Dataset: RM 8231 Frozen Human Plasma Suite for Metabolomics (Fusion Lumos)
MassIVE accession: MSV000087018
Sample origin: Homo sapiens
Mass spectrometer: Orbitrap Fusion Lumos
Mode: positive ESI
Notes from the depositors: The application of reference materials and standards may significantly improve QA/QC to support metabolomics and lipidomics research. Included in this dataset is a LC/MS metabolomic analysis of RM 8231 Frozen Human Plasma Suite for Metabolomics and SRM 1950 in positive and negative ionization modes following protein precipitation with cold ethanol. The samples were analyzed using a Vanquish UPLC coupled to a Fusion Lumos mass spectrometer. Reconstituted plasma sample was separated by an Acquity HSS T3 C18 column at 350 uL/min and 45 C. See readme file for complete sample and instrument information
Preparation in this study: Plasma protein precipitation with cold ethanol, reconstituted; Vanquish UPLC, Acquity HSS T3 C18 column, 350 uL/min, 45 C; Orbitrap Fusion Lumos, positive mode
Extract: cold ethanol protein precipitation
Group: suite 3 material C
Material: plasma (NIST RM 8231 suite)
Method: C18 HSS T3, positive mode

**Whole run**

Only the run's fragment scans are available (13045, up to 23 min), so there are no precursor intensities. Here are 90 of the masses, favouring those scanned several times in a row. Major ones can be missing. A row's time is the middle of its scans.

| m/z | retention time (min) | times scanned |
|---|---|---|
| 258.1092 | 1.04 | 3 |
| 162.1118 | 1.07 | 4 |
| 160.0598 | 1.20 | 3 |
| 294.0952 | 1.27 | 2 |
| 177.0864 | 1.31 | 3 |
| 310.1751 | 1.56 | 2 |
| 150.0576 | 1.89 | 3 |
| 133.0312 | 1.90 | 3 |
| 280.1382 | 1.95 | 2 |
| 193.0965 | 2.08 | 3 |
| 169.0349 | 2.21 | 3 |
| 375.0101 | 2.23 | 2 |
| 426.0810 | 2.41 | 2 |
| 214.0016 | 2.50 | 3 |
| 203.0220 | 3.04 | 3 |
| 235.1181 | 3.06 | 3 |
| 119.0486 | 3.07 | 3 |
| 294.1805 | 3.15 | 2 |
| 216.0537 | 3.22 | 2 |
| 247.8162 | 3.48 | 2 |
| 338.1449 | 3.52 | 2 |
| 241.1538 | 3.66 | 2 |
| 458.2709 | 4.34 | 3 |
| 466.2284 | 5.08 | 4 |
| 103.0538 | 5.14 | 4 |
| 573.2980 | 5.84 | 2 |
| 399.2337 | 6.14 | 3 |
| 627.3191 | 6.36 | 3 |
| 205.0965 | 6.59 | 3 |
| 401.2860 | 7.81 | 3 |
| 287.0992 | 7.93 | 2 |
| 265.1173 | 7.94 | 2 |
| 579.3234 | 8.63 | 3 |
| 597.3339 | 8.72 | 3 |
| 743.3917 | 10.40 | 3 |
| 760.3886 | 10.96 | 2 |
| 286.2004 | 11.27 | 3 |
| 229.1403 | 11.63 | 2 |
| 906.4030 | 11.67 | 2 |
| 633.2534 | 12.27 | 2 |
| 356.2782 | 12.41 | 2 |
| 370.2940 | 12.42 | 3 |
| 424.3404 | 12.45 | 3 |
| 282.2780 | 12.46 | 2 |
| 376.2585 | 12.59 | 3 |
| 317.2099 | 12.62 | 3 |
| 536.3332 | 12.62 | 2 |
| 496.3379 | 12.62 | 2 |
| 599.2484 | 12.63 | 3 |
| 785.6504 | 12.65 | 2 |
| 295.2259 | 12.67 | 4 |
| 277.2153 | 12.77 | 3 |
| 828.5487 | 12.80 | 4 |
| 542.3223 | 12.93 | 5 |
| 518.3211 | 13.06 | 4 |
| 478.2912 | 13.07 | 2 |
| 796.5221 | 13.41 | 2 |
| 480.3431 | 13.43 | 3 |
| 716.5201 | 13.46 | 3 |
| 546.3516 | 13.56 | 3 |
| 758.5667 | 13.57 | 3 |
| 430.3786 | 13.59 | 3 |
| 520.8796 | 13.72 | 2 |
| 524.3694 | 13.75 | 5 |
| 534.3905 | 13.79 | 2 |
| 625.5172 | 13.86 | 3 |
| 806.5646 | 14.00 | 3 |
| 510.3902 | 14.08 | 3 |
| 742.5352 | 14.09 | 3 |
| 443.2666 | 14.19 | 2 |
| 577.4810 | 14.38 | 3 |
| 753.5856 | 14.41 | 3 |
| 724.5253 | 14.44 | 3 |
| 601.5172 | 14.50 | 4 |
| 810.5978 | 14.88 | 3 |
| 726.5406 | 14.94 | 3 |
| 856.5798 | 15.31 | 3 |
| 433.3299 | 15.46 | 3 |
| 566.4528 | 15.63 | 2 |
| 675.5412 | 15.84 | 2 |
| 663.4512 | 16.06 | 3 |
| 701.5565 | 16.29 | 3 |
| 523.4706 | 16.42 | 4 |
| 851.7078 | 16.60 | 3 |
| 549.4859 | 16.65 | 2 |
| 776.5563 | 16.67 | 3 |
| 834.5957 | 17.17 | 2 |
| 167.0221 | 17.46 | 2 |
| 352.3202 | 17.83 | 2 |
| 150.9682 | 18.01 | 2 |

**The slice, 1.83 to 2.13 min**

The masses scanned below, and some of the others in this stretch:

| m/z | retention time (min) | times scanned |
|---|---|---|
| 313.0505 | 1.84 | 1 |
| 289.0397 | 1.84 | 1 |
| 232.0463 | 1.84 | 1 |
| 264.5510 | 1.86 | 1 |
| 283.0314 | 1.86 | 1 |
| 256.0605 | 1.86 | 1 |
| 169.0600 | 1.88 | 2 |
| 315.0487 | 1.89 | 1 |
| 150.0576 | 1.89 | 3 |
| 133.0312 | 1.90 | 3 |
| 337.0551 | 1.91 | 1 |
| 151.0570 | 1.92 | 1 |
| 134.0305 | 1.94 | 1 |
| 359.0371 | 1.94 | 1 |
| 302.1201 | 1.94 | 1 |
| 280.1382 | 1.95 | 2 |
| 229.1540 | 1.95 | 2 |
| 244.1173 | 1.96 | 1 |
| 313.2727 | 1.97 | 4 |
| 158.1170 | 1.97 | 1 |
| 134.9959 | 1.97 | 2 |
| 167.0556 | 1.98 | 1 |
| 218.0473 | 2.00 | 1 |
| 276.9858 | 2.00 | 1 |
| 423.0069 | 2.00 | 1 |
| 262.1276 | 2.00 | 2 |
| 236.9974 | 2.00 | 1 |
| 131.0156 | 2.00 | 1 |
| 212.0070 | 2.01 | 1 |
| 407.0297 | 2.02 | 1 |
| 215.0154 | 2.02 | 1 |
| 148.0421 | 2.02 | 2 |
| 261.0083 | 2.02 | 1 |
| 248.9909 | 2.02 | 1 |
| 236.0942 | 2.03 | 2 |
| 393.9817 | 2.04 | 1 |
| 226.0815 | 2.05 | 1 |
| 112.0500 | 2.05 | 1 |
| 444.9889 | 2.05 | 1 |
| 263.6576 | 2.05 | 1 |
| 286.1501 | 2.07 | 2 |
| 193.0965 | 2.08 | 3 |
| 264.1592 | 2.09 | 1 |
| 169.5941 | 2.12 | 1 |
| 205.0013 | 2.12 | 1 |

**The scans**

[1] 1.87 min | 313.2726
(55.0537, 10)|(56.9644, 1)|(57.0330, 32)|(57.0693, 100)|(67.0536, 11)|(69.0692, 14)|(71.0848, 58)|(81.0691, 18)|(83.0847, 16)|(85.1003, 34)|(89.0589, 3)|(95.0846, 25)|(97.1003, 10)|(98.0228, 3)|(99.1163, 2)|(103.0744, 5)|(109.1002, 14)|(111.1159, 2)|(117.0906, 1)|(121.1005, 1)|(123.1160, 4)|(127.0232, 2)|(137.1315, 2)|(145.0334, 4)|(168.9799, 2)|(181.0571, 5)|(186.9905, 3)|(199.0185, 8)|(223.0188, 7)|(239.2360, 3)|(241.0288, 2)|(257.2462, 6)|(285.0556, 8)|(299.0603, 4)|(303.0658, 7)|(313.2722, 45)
The ion is C19H37O3+. Class: Glycerolipids.
Assigned peaks:
  55.0537 C4H7+
  57.0330 C3H5O+
  57.0693 C4H9+
  67.0536 C5H7+
  69.0692 C5H9+
  71.0848 C5H11+
  81.0691 C6H9+
  83.0847 C6H11+
  85.1003 C6H13+
  95.0846 C7H11+
  97.1003 C7H13+
  103.0744 C5H11O2+
  109.1002 C8H13+
  123.1160 C9H15+
  257.2462 C16H33O2+ (loss of C3H4O)
  313.2722 precursor

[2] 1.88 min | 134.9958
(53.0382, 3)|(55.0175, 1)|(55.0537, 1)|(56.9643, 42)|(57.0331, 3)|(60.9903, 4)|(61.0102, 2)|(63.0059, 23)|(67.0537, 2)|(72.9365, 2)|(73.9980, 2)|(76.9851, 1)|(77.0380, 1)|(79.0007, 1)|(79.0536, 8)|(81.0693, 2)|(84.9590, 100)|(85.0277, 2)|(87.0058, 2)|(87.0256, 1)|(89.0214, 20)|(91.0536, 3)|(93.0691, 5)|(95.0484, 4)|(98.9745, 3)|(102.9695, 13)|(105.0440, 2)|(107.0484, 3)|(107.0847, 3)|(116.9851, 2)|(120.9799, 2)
Reads as calcium adduct ion (CaC2H7O4+).

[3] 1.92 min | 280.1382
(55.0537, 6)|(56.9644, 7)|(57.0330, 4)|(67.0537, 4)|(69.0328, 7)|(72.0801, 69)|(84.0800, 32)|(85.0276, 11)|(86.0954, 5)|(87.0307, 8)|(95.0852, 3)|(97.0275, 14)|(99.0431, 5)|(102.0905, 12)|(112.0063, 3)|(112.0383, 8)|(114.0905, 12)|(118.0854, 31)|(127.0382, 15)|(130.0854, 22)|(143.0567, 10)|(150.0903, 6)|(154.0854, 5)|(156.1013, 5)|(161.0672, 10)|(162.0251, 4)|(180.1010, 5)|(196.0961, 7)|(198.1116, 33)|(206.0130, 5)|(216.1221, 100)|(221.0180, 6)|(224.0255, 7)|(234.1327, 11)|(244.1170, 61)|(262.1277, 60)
Level 3: related to the [M+H]+ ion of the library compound, CC(C)(C)C(N)C(=O)OCC(=O)C(O)C(O)C(O)CO, with -CH2 (-14.0157 Da). 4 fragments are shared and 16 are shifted. Likely C11H21NO7, observed as [M+H]+. Reads as one CH2 fewer (demethylated form or lower homolog). Treat the relationship as a lead only.
Assigned peaks:
  55.0537 C4H7+
  72.0801 C4H10N+
  84.0800 C5H10N+
  85.0276 C4H5O2+
  86.0954 C5H12N+
  97.0275 C5H5O2+
  102.0905 C5H12NO+
  114.0905 C6H12NO+
  118.0854 C5H12NO2+
  130.0854 C6H12NO2+
  150.0903 C9H12NO+
  154.0854 C8H12NO2+
  156.1013 C8H14NO2+
  196.0961 C10H14NO3+
  198.1116 C10H16NO3+
  216.1221 C10H18NO4+ (loss of CH2O2 + H2O)
  234.1327 C10H20NO5+ (loss of CH2O2)
  244.1170 C11H18NO5+ (loss of 2 H2O)
  262.1277 C11H20NO6+ (loss of H2O)

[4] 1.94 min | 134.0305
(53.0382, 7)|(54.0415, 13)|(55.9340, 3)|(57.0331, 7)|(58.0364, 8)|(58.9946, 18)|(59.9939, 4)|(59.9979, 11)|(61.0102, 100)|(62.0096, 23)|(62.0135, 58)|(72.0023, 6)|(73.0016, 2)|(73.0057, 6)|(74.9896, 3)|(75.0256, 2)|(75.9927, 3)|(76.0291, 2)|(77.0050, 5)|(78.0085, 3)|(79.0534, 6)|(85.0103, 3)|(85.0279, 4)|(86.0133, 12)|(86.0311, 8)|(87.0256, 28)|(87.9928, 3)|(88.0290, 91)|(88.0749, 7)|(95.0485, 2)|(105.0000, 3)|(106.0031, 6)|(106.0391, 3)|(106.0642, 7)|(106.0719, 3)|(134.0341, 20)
By mass alone: 57.0331 C3H5O+. No confident formula. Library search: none.

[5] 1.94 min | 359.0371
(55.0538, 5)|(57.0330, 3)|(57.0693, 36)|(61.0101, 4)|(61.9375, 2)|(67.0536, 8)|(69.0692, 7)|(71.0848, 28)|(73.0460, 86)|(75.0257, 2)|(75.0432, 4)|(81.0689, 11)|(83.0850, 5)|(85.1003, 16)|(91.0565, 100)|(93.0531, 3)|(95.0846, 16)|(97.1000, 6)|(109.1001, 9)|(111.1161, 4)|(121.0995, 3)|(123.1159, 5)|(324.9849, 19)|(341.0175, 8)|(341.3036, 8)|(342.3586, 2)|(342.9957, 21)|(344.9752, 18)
By mass alone: 123.1159 C9H15+, 109.1001 C8H13+, 97.1000 C7H13+, 95.0846 C7H11+, 85.1003 C6H13+, 81.0689 C6H9+, 71.0848 C5H11+, 69.0692 C5H9+, 67.0536 C5H7+, 57.0693 C4H9+, 55.0538 C4H7+. No confident formula. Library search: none.

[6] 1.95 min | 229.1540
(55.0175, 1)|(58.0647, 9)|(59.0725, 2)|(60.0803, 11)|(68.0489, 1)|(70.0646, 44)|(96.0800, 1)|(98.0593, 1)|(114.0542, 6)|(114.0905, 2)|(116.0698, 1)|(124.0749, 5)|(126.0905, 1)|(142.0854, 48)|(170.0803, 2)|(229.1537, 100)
[M]+ of C11H21N2O3, probably Tmap, CC(C(=O)N1CCCC1C(=O)[O-])[N+](C)(C)C. Class: Carboxylic acids and derivatives.
Chance of each structure for C11H20N2O3 [M]+:
  Tmap, CC(C(=O)N1CCCC1C(=O)[O-])[N+](C)(C)C: 70%
  none of these: 30%
Assigned peaks:
  58.0647 C3H8N+
  60.0803 C3H10N+ protonated trimethylamine
  70.0646 C4H8N+ pyrrolinium (proline/pyrrolidine immonium)
  114.0542 C5H8NO2+
  114.0905 C6H12NO+
  124.0749 C7H10NO+
  142.0854 C7H12NO2+ (loss of C4H9NO)
  170.0803 C8H12NO3+ (loss of C3H9N)
  229.1537 precursor

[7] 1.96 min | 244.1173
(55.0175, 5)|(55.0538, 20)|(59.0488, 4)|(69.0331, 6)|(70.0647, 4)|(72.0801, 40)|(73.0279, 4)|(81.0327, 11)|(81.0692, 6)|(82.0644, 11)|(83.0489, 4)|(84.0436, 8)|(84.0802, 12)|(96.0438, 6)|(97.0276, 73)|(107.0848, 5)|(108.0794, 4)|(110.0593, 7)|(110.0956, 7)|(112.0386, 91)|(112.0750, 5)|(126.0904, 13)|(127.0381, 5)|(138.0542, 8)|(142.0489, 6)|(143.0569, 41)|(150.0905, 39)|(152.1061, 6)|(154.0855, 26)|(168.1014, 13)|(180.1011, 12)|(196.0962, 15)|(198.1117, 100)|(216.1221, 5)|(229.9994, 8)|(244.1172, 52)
Comes out with scan 3, and together they fit one molecule, C11H21NO7, as [M+H]+ there and [M+H-2H2O]+ here. That would make the ion C11H18NO5+.
Assigned peaks:
  55.0175 C3H3O+
  55.0538 C4H7+
  59.0488 C3H7O+
  69.0331 C4H5O+
  72.0801 C4H10N+
  73.0279 C3H5O2+
  81.0327 C5H5O+
  81.0692 C6H9+
  82.0644 C5H8N+
  83.0489 C5H7O+
  84.0436 C4H6NO+
  84.0802 C5H10N+
  96.0438 C5H6NO+
  97.0276 C5H5O2+
  107.0848 C8H11+
  110.0593 C6H8NO+
  110.0956 C7H12N+
  112.0386 C5H6NO2+
  112.0750 C6H10NO+
  126.0904 C7H12NO+
  127.0381 C6H7O3+
  138.0542 C7H8NO2+
  142.0489 C6H8NO3+
  150.0905 C9H12NO+ (loss of C2H6O4)
  152.1061 C9H14NO+ (loss of C2H4O4)
  154.0855 C8H12NO2+ (loss of C3H6O3)
  168.1014 C9H14NO2+ (loss of C2H4O3)
  180.1011 C10H14NO2+ (loss of CH2O2 + H2O)
  196.0962 C10H14NO3+ (loss of CH4O2)
  198.1117 C10H16NO3+ (loss of CH2O2)
  216.1221 C10H18NO4+ (loss of CO)
  244.1172 precursor

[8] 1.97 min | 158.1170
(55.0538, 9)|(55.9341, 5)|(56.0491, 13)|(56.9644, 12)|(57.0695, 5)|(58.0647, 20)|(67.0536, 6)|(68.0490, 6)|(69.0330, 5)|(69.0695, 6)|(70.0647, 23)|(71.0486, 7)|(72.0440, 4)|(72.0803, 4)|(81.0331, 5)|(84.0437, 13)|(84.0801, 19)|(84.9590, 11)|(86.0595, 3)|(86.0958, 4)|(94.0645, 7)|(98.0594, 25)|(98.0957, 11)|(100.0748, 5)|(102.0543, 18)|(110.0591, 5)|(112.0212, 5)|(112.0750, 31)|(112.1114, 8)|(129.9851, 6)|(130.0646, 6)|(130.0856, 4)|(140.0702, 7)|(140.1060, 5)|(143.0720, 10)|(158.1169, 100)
Likely formula C8H15NO2 ([M+H]+, ion C8H16NO2+).
Assigned peaks:
  55.0538 C4H7+
  56.0491 C3H6N+
  57.0695 C4H9+
  58.0647 C3H8N+
  67.0536 C5H7+ (loss of C3H9NO2)
  68.0490 C4H6N+ (loss of C4H10O2)
  69.0330 C4H5O+ (loss of C4H11NO)
  69.0695 C5H9+ (loss of C3H7NO2)
  70.0647 C4H8N+ (loss of C4H8O2)
  71.0486 C4H7O+ (loss of C4H9NO)
  72.0440 C3H6NO+ (loss of C5H10O)
  72.0803 C4H10N+ (loss of C4H6O2)
  81.0331 C5H5O+
  84.0437 C4H6NO+ (loss of C4H10O)
  84.0801 C5H10N+ (loss of C3H6O2)
  86.0595 C4H8NO+ (loss of C4H8O)
  86.0958 C5H12N+ (loss of C3H4O2)
  94.0645 C6H8N+
  98.0594 C5H8NO+ (loss of C3H8O)
  98.0957 C6H12N+ (loss of C2H4O2)
  100.0748 C5H10NO+ (loss of C3H6O)
  102.0543 C4H8NO2+ (loss of C4H8)
  110.0591 C6H8NO+
  112.0750 C6H10NO+ (loss of C2H6O)
  112.1114 C7H14N+ (loss of CH2O2)
  130.0856 C6H12NO2+ (loss of C2H4)
  140.1060 C8H14NO+ (loss of H2O)
  158.1169 precursor

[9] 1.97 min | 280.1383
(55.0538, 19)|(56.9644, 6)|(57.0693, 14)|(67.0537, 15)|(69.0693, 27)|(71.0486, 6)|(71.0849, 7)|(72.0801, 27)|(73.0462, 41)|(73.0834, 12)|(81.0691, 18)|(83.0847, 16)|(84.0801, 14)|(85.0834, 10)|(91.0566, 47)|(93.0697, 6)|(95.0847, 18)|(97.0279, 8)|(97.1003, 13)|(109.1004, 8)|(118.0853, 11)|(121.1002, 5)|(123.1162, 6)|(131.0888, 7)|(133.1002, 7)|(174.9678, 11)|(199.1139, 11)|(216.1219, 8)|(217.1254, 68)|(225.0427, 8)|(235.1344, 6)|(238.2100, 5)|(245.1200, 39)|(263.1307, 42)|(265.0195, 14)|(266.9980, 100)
The ion is C11H22NO7+. This scan alone may not settle the call. Some main peaks are unassigned, so the spectrum may be mixed.

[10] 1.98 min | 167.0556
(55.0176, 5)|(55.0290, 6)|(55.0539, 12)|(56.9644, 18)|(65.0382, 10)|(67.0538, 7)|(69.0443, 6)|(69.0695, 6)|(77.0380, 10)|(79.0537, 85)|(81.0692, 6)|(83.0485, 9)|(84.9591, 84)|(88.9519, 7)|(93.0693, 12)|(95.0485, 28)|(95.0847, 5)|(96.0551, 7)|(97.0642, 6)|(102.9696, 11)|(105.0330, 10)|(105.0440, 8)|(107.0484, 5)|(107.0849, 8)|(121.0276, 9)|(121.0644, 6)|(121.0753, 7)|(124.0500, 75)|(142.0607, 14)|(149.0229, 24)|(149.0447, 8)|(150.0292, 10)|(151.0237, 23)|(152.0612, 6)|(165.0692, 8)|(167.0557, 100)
The ion is C6H7N4O2+. Possibly formed in the source.

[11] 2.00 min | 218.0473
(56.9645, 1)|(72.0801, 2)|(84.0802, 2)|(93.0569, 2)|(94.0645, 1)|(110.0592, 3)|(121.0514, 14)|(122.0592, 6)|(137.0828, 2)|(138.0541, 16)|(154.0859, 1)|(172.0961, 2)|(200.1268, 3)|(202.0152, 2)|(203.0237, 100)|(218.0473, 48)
Likely formula C8H11NO4S ([M+H]+, ion C8H12NO4S+).
Chance of each structure for C8H11NO4S [M+H]+:
  4-amino-5-methoxy-2-methylbenzenesulfonic acid, COc1cc(S(=O)(=O)O)c(C)cc1N: 28%
  4-methoxy-3-(methylamino)benzenesulfonic acid, CNc1cc(S(=O)(=O)O)ccc1OC: 8%
  none of these: 64%
Assigned peaks:
  121.0514 C7H7NO+•
  122.0592 C7H8NO+ (loss of CH4O3S)
  138.0541 C7H8NO2+ (loss of CH4O2S)
  203.0237 C7H9NO4S+•
  218.0473 precursor

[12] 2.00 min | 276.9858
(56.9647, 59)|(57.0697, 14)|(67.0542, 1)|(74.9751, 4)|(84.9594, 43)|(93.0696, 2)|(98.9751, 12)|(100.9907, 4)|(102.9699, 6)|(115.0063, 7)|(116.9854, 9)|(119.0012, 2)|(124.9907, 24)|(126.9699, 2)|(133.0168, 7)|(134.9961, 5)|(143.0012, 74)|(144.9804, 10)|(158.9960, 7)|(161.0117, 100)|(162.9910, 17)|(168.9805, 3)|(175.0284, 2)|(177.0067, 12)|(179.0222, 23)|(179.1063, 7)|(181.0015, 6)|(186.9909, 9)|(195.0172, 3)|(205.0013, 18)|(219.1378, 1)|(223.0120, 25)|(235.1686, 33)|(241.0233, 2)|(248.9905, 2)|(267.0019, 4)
Reads as calcium adduct ion (CaC7H9O9+).

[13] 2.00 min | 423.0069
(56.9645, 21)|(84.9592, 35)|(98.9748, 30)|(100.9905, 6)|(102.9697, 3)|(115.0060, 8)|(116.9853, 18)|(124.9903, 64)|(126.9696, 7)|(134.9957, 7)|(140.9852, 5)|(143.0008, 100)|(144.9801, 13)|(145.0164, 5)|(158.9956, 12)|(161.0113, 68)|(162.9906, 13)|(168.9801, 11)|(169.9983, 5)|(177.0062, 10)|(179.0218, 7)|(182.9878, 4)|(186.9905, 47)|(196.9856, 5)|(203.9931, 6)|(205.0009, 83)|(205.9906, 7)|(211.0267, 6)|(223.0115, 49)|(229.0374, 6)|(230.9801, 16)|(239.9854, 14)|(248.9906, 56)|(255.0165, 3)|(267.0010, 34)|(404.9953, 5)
Reads as metal adduct ion.

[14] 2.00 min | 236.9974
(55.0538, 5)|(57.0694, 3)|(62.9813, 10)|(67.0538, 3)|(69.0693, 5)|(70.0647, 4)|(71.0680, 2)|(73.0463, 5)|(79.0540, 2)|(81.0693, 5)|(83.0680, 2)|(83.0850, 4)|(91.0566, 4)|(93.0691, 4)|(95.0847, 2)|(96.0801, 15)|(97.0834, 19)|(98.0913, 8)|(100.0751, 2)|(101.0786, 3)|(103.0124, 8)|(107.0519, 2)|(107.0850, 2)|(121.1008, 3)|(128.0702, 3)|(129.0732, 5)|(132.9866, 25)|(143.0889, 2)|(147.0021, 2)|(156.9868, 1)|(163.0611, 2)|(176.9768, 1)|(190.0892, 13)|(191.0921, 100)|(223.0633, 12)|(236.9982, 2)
No confident formula. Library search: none.

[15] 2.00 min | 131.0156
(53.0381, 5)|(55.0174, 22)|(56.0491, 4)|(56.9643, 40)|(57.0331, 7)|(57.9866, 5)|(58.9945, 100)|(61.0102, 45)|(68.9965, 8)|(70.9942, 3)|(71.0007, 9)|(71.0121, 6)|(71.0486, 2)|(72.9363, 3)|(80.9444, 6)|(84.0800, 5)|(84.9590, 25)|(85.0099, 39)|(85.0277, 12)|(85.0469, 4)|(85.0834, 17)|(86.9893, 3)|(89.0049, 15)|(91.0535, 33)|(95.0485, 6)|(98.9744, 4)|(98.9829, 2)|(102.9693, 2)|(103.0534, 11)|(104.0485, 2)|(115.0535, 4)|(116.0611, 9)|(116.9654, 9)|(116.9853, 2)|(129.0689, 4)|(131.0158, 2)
Ion formula probably C5H7O2S+.
Assigned peaks:
  53.0381 C4H5+ (loss of CH2O2S)
  55.0174 C3H3O+ (loss of C2H4OS)
  57.0331 C3H5O+ (loss of C2H2OS)
  58.9945 C2H3S+ (loss of C3H4O2)
  61.0102 C2H5S+ (loss of C3H2O2)
  68.9965 C3HO2+ (loss of C2H6S)
  71.0121 C3H3O2+ (loss of C2H4S)
  85.0099 C4H5S+ (loss of CH2O2)
  85.0277 C4H5O2+ (loss of CH2S)
  89.0049 C3H5OS+ (loss of C2H2O)
  131.0158 precursor

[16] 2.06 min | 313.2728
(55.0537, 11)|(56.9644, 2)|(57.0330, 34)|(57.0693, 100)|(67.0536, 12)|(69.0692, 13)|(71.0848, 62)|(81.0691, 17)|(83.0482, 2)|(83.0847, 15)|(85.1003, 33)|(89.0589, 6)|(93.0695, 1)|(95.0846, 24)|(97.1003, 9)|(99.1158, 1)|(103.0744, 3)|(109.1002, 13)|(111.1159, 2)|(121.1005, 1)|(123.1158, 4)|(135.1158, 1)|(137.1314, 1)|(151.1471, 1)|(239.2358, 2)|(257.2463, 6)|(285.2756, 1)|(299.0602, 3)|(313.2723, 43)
The ion is C19H37O3+. Class: Glycerolipids.
Assigned peaks:
  55.0537 C4H7+
  57.0330 C3H5O+
  57.0693 C4H9+
  67.0536 C5H7+
  69.0692 C5H9+
  71.0848 C5H11+
  81.0691 C6H9+
  83.0847 C6H11+
  85.1003 C6H13+
  95.0846 C7H11+
  97.1003 C7H13+
  109.1002 C8H13+
  123.1158 C9H15+
  257.2463 C16H33O2+ (loss of C3H4O)
  313.2723 precursor

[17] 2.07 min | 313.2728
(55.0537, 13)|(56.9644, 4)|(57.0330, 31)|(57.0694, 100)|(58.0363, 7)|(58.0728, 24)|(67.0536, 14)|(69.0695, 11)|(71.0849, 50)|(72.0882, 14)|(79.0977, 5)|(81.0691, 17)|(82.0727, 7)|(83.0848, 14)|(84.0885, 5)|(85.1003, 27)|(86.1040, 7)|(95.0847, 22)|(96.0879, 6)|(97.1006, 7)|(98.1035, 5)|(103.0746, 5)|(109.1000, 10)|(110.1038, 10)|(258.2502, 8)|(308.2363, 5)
[M+H-H2O]+ of MG 16:0, C19H38O4.
Assigned peaks:
  55.0537 C4H7+
  57.0330 C3H5O+
  57.0694 C4H9+
  67.0536 C5H7+
  69.0695 C5H9+
  71.0849 C5H11+
  81.0691 C6H9+
  83.0848 C6H11+
  85.1003 C6H13+
  95.0847 C7H11+
  97.1006 C7H13+
  103.0746 C5H11O2+
  109.1000 C8H13+

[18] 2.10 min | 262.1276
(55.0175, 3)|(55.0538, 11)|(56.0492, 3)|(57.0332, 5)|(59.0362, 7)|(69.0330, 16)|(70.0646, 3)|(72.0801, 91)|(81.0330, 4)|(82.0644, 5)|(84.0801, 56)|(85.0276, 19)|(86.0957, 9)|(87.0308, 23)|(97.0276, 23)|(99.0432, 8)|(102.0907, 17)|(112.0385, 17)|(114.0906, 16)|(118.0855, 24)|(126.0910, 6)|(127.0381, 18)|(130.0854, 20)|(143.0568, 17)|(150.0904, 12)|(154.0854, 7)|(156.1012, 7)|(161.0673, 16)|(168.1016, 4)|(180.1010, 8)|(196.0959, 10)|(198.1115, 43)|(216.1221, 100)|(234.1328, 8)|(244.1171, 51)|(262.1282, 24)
Comes out with scan 3, and together they fit one molecule, C11H21NO7, as [M+H]+ there and [M+H-H2O]+ here. That would make the ion C11H20NO6+.
Chance of each structure for C11H21NO7 [M+H-H2O]+:
  N-(1-Deoxy-1-fructosyl)valine, CC(C)C(NCC1(O)OC(CO)C(O)C1O)C(=O)O: 16%
  CC(C)C(NCC(=O)C(O)C(O)C(O)CO)C(=O)O: 10%
  N-(1-deoxy-fructopyranos-1-yl)-valine betaine, CC(C)C(NCC1(O)OCC(O)C(O)C1O)C(=O)O: 4%
  none of these: 70%
Assigned peaks:
  55.0538 C4H7+
  57.0332 C3H5O+
  69.0330 C4H5O+
  72.0801 C4H10N+
  81.0330 C5H5O+
  82.0644 C5H8N+
  84.0801 C5H10N+
  85.0276 C4H5O2+
  86.0957 C5H12N+
  97.0276 C5H5O2+
  99.0432 C5H7O2+
  102.0907 C5H12NO+
  112.0385 C5H6NO2+
  114.0906 C6H12NO+
  118.0855 C5H12NO2+
  126.0910 C7H12NO+
  127.0381 C6H7O3+
  130.0854 C6H12NO2+
  150.0904 C9H12NO+
  154.0854 C8H12NO2+
  156.1012 C8H14NO2+
  180.1010 C10H14NO2+
  196.0959 C10H14NO3+
  198.1115 C10H16NO3+ (loss of CH2O2 + H2O)
  216.1221 C10H18NO4+ (loss of CH2O2)
  234.1328 C10H20NO5+ (loss of CO)
  244.1171 C11H18NO5+ (loss of H2O)
  262.1282 precursor

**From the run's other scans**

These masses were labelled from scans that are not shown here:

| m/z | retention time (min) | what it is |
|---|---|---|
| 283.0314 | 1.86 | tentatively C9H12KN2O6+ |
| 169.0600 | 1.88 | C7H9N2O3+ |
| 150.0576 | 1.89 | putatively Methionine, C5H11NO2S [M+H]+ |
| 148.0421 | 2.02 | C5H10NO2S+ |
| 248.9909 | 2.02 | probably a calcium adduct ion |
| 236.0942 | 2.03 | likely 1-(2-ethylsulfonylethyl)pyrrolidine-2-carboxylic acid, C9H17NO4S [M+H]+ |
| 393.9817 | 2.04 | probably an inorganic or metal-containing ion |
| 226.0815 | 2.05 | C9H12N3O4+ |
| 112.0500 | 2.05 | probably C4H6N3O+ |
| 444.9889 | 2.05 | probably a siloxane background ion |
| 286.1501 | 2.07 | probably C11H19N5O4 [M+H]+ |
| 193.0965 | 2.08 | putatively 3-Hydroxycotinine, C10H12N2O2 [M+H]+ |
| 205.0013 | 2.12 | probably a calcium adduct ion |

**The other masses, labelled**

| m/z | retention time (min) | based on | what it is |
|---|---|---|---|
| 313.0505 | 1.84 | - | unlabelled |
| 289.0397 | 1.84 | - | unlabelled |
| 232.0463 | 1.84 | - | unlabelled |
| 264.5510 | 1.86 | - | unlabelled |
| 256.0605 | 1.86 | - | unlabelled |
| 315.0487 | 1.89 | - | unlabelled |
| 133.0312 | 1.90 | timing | probably [M+H-NH3]+ of the molecule that gives 150.0576 (putatively Methionine) |
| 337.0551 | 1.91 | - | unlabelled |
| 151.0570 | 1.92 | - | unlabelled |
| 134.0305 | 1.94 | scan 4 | unlabelled |
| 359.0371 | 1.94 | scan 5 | unlabelled |
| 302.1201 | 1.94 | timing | probably [M+Na]+ of the molecule that gives 280.1382 (C11H21NO7) |
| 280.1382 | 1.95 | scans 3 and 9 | probably C11H21NO7 [M+H]+ |
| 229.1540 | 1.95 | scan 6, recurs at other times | likely Tmap, C11H21N2O3 [M]+ (perhaps background, or a peak's tail) |
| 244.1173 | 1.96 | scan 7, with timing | probably [M+H-2H2O]+ of the molecule that gives 280.1382 (C11H21NO7) |
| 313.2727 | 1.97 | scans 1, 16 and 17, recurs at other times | MG 16:0, C19H38O4 [M+H-H2O]+ (perhaps background, or a peak's tail) |
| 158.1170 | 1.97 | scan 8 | probably C8H15NO2 [M+H]+ |
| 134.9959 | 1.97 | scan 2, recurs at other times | probably a calcium adduct ion (perhaps background, or a peak's tail) |
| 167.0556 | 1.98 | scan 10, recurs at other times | probably C6H7N4O2+ (perhaps background, or a peak's tail) |
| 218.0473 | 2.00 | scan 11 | probably C8H11NO4S [M+H]+ |
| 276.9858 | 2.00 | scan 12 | probably a calcium adduct ion |
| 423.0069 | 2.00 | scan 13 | probably a metal adduct ion |
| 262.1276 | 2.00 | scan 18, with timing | probably [M+H-H2O]+ of the molecule that gives 280.1382 (C11H21NO7) |
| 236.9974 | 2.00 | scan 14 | unlabelled |
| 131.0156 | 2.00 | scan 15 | tentatively C5H7O2S+ |
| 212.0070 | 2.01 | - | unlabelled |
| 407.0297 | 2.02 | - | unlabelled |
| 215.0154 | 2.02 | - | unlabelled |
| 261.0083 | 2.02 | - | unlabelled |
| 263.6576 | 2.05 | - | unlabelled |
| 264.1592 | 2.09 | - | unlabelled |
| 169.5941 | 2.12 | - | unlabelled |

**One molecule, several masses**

- At 1.89 min, 2 masses probably come from one molecule, putatively Methionine (C5H11NO2S): 150.0576 [M+H]+ and 133.0312 [M+H-NH3]+.
- At 1.95 min, 4 masses probably come from one molecule, C11H21NO7: 280.1382 [M+H]+, 302.1201 [M+Na]+, 262.1276 [M+H-H2O]+ and 244.1173 [M+H-2H2O]+.